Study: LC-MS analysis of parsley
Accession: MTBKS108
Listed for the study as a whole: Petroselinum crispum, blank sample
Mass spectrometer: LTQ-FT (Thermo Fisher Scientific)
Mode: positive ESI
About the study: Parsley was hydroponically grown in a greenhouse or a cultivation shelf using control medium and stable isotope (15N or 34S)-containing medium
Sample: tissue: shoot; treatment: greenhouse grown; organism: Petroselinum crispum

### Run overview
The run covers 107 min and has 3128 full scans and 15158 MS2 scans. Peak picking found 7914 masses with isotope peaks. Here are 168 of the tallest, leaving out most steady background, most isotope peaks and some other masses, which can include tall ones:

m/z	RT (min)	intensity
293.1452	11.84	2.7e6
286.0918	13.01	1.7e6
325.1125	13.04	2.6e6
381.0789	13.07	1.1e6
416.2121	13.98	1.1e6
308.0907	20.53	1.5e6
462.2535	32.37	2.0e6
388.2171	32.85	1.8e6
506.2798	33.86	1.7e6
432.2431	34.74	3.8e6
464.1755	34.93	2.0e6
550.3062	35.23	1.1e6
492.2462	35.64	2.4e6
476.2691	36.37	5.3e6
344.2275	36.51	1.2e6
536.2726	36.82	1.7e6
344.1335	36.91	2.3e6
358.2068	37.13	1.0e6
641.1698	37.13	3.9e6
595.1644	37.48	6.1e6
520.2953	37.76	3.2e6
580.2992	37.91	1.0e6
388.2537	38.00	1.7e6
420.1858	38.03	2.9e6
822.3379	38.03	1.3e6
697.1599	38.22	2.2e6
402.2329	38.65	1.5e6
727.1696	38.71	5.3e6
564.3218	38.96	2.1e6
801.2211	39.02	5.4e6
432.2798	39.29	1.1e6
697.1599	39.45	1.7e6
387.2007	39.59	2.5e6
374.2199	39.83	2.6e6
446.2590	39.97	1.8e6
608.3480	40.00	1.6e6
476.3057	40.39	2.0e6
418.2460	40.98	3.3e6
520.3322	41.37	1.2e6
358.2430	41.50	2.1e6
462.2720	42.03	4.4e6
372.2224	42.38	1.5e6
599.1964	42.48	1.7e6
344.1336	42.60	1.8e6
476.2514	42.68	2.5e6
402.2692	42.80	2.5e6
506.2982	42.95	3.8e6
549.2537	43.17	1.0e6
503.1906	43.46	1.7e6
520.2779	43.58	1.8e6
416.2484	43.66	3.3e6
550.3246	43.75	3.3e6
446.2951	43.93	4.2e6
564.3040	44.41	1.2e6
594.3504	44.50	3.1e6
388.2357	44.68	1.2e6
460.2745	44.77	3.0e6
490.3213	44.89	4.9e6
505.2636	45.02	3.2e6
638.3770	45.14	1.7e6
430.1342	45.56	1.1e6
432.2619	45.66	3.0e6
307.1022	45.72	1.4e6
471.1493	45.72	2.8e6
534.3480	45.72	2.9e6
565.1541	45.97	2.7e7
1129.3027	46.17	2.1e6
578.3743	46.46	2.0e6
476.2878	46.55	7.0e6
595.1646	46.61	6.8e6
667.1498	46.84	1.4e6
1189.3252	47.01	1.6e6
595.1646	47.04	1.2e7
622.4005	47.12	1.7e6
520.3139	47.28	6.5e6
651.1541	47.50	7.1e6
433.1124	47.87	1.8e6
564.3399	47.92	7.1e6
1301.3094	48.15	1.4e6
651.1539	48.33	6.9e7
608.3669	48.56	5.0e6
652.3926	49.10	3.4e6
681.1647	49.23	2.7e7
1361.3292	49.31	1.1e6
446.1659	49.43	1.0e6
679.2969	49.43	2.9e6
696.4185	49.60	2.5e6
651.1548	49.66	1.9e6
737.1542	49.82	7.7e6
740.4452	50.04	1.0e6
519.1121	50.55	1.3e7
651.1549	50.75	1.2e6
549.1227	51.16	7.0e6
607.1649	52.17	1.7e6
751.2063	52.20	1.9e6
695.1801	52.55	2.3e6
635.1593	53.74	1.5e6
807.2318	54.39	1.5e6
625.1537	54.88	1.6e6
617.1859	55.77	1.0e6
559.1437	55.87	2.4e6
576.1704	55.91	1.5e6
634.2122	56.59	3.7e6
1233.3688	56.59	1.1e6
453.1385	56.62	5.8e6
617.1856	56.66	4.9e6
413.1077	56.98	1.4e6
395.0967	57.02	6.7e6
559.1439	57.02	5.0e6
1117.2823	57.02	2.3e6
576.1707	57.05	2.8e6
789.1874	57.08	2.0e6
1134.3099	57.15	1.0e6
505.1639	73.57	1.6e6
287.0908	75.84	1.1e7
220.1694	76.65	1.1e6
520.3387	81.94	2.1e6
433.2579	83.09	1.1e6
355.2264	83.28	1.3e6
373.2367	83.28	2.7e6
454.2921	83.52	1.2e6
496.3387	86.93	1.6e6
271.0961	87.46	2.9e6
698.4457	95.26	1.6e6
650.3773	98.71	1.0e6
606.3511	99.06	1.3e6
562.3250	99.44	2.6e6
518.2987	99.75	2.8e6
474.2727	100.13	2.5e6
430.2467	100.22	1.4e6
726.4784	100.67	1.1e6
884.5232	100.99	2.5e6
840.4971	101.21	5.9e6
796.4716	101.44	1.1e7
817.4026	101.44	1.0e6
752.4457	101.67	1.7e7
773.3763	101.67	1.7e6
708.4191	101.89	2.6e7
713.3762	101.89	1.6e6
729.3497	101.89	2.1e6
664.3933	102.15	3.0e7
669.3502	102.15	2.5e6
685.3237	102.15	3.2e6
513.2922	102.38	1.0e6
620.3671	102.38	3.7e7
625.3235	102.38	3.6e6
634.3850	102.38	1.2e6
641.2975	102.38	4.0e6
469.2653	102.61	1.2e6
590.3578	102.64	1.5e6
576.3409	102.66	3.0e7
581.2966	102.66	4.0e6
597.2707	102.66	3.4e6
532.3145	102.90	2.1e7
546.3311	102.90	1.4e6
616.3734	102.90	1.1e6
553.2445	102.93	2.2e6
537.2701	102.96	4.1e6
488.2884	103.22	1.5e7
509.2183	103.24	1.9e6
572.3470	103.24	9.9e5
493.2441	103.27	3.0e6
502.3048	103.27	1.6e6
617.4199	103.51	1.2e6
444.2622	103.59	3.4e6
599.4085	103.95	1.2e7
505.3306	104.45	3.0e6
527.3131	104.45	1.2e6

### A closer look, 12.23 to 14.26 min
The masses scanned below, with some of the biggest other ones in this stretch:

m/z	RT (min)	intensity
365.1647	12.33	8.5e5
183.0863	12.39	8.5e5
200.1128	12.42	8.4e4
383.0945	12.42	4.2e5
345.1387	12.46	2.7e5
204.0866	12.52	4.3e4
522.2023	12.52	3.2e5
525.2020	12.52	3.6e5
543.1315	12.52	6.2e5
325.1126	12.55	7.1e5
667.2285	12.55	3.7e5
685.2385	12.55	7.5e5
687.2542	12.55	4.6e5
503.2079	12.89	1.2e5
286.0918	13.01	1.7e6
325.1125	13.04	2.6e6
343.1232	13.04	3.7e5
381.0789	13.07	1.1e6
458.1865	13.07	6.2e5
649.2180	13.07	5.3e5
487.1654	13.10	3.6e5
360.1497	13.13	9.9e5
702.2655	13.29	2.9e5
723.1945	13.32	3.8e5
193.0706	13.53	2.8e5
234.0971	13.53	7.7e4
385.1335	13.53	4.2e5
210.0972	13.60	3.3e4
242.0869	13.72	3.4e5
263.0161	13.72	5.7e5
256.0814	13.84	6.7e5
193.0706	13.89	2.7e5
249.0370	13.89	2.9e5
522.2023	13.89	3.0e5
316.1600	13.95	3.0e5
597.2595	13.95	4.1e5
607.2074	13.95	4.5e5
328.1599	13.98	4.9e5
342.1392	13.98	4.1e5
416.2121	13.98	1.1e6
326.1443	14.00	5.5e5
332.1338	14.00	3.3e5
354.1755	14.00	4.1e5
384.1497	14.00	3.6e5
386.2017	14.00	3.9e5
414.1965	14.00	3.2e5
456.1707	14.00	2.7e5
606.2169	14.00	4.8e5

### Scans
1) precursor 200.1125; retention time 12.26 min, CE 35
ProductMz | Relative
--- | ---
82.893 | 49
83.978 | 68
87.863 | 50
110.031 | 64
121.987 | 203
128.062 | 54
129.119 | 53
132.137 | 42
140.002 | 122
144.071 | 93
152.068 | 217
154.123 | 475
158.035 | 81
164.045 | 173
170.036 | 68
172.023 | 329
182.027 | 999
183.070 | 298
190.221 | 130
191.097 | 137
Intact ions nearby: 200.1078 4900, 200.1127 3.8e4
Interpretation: Best ion formula, uncertain: C6H18NO6+. This ion alone may not settle the call. Much of the strong signal is not assigned to this ion.

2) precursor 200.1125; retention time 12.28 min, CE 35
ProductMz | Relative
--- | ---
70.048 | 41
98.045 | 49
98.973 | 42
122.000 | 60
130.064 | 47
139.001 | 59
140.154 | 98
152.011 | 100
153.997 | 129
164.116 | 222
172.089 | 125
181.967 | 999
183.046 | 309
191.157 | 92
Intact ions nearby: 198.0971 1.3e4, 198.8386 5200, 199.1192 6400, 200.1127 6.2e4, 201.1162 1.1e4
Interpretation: Best ion formula, uncertain: C6H18NO6+. This ion alone may not settle the call. Much of the strong signal is not assigned to this ion.

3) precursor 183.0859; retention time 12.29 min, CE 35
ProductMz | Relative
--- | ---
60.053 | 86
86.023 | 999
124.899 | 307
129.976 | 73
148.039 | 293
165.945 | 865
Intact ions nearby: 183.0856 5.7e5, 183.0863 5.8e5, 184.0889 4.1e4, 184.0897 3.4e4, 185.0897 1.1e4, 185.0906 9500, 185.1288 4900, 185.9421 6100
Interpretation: Best ion formula, uncertain: C6H15O6+. This scan alone may not settle the call. Much of the strong signal is not assigned to this ion. The spectrum may be mixed.

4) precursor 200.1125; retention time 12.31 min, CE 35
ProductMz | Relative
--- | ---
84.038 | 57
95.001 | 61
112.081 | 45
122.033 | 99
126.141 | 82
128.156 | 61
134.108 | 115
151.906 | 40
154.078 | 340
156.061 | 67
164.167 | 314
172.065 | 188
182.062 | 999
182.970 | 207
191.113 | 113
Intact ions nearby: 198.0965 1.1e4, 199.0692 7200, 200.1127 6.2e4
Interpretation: Best ion formula, uncertain: C6H18NO6+. This ion alone may not settle the call. Much of the strong signal is not assigned to this ion.

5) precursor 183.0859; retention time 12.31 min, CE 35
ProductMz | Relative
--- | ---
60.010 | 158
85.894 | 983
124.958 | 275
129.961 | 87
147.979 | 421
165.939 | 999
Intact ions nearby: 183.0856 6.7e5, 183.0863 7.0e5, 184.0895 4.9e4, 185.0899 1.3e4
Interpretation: Best ion formula, uncertain: C6H15O6+. This scan alone may not settle the call. Much of the strong signal is not assigned to this ion. The spectrum may be mixed.

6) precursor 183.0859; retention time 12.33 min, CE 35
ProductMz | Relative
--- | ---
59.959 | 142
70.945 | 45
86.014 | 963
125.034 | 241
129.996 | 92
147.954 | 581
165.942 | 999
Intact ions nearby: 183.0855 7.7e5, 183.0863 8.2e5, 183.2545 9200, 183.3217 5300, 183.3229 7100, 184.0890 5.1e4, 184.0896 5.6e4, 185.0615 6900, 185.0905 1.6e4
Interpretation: Best ion formula, uncertain: C6H15O6+. This scan alone may not settle the call. Much of the strong signal is not assigned to this ion. The spectrum may be mixed.

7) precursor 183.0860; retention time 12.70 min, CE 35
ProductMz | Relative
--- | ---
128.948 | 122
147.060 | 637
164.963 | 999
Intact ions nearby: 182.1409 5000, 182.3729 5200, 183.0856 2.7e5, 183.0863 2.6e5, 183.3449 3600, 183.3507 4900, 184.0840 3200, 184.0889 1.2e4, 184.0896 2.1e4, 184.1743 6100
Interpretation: Best ion formula, uncertain: C6H15O6+. This scan alone may not settle the call. Much of the strong signal is not assigned to this ion. The spectrum may be mixed.

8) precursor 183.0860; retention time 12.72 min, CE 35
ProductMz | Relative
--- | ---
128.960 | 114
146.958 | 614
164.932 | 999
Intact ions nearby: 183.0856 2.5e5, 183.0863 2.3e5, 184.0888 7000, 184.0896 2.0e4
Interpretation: Best ion formula, uncertain: C6H15O6+. Much of the strong signal is not assigned to this ion. The spectrum may be mixed.

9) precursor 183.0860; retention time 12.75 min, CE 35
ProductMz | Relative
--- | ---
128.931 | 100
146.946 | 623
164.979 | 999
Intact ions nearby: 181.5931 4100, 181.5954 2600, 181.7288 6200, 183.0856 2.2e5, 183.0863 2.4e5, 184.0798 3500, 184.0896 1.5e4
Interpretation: Best ion formula, uncertain: C6H15O6+. This scan alone may not settle the call. Much of the strong signal is not assigned to this ion. The spectrum may be mixed.

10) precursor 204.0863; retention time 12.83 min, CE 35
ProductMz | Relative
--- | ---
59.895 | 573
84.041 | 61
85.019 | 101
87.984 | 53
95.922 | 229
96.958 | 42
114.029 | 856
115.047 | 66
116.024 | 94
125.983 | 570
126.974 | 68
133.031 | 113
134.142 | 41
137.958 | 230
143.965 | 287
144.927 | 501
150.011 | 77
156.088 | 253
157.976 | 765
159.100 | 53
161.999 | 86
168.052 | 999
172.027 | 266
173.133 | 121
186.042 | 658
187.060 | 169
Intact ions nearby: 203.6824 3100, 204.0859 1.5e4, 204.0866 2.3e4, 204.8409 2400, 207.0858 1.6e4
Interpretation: Precursor loses NH3 to 187.060. No confident formula. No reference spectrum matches.

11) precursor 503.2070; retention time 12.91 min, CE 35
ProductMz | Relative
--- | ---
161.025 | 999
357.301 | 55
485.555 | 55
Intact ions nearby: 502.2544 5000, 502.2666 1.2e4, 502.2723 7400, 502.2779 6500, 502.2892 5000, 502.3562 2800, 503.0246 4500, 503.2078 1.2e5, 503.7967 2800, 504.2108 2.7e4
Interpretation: Ranked ion formulas (unconfirmed): C29H29F2N4S+, score 0.19. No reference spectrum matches.

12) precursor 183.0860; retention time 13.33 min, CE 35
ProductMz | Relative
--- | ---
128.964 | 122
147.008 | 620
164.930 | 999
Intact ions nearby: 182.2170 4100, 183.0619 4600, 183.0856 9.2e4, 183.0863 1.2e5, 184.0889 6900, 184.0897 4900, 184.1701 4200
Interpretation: Best ion formula, uncertain: C6H15O6+. Much of the strong signal is not assigned to this ion.

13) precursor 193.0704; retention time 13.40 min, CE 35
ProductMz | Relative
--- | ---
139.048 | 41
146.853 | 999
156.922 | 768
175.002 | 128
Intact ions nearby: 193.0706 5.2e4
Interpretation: Best ion formula, uncertain: C7H13O6+. This scan alone may not settle the call. Much of the strong signal is not assigned to this ion.

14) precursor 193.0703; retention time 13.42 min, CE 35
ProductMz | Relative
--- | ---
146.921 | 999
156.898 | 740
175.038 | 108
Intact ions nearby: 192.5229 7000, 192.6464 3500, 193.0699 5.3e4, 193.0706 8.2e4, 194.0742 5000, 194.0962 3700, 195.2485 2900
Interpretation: Best ion formula, uncertain: C7H13O6+. This scan alone may not settle the call. Much of the strong signal is not assigned to this ion.

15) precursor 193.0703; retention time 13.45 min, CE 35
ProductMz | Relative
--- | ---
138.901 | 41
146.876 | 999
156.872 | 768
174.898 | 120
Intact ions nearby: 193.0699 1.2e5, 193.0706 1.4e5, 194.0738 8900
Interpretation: Best ion formula, uncertain: C7H13O6+. This scan alone may not settle the call. Much of the strong signal is not assigned to this ion. The spectrum may be mixed.

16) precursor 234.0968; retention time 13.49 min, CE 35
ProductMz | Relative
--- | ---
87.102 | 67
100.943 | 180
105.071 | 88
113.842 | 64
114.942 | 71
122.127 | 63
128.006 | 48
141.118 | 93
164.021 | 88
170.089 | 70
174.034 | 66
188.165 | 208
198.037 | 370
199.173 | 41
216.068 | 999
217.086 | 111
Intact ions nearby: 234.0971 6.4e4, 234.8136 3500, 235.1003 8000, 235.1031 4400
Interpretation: Best ion formula, uncertain: C9H16NO6+. This ion alone may not settle the call. Much of the strong signal is not assigned to this ion.

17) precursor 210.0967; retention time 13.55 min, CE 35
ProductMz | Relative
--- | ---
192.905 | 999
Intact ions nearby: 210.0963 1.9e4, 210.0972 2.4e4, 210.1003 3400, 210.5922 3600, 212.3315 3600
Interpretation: Best ion formula, uncertain: C7H16NO6+. This ion alone may not settle the call. Much of the strong signal is not assigned to this ion. The spectrum may be mixed.

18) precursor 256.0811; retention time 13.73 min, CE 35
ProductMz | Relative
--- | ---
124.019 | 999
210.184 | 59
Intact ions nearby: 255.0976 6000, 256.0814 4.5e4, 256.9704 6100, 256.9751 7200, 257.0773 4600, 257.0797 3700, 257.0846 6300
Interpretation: Best ion formula, uncertain: C11H14NO6+.
Candidates for C11H13NO6 [M+H]+, with the chance of each:
  0.14 ribosylnicotinic acid, O=C([O-])c1ccc[n+](C2OC(CO)C(O)C2O)c1
  0.86 other

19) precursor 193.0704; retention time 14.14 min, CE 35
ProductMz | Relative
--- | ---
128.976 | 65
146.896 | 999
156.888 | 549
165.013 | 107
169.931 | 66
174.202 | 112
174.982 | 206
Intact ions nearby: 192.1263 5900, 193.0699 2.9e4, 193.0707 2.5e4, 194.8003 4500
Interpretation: Best ion formula, uncertain: C7H13O6+. This scan alone may not settle the call. Much of the strong signal is not assigned to this ion.

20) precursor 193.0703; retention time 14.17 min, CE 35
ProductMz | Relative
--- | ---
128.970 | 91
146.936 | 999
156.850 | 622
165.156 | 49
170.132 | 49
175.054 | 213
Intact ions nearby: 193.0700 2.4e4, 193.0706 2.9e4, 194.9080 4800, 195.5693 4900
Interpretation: Best ion formula, uncertain: C7H13O6+. This scan alone may not settle the call. Much of the strong signal is not assigned to this ion.

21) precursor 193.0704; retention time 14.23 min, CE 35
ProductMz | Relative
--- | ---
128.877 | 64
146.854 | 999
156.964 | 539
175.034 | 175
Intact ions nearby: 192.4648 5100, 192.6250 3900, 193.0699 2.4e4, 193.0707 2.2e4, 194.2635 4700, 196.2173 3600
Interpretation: Best ion formula, uncertain: C7H13O6+. This scan alone may not settle the call. Much of the strong signal is not assigned to this ion. The spectrum may be mixed.

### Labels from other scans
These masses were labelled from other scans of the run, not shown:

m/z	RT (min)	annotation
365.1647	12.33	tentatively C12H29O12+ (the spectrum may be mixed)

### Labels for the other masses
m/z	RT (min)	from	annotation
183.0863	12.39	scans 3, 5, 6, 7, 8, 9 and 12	tentatively C6H15O6+ (the spectrum may be mixed)
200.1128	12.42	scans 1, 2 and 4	tentatively C6H18NO6+ (the spectrum may be mixed)
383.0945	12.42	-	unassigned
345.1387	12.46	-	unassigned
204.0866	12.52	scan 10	unassigned
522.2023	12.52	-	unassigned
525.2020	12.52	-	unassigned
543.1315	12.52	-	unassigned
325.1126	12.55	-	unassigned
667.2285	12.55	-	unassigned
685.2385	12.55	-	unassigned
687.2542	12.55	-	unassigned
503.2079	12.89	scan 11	unassigned
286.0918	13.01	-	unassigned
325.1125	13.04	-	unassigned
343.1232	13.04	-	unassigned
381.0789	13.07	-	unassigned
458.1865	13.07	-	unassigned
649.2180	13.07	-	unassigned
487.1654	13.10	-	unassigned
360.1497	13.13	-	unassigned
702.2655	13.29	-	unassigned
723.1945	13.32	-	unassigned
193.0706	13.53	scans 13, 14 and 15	tentatively C7H13O6+ (the spectrum may be mixed)
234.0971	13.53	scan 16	tentatively C9H16NO6+ (the spectrum may be mixed)
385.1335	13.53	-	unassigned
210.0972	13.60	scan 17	tentatively C7H16NO6+ (the spectrum may be mixed)
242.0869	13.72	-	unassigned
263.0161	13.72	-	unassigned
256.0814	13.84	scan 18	tentatively C11H14NO6+
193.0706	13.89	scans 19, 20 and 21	tentatively C7H13O6+ (the spectrum may be mixed)
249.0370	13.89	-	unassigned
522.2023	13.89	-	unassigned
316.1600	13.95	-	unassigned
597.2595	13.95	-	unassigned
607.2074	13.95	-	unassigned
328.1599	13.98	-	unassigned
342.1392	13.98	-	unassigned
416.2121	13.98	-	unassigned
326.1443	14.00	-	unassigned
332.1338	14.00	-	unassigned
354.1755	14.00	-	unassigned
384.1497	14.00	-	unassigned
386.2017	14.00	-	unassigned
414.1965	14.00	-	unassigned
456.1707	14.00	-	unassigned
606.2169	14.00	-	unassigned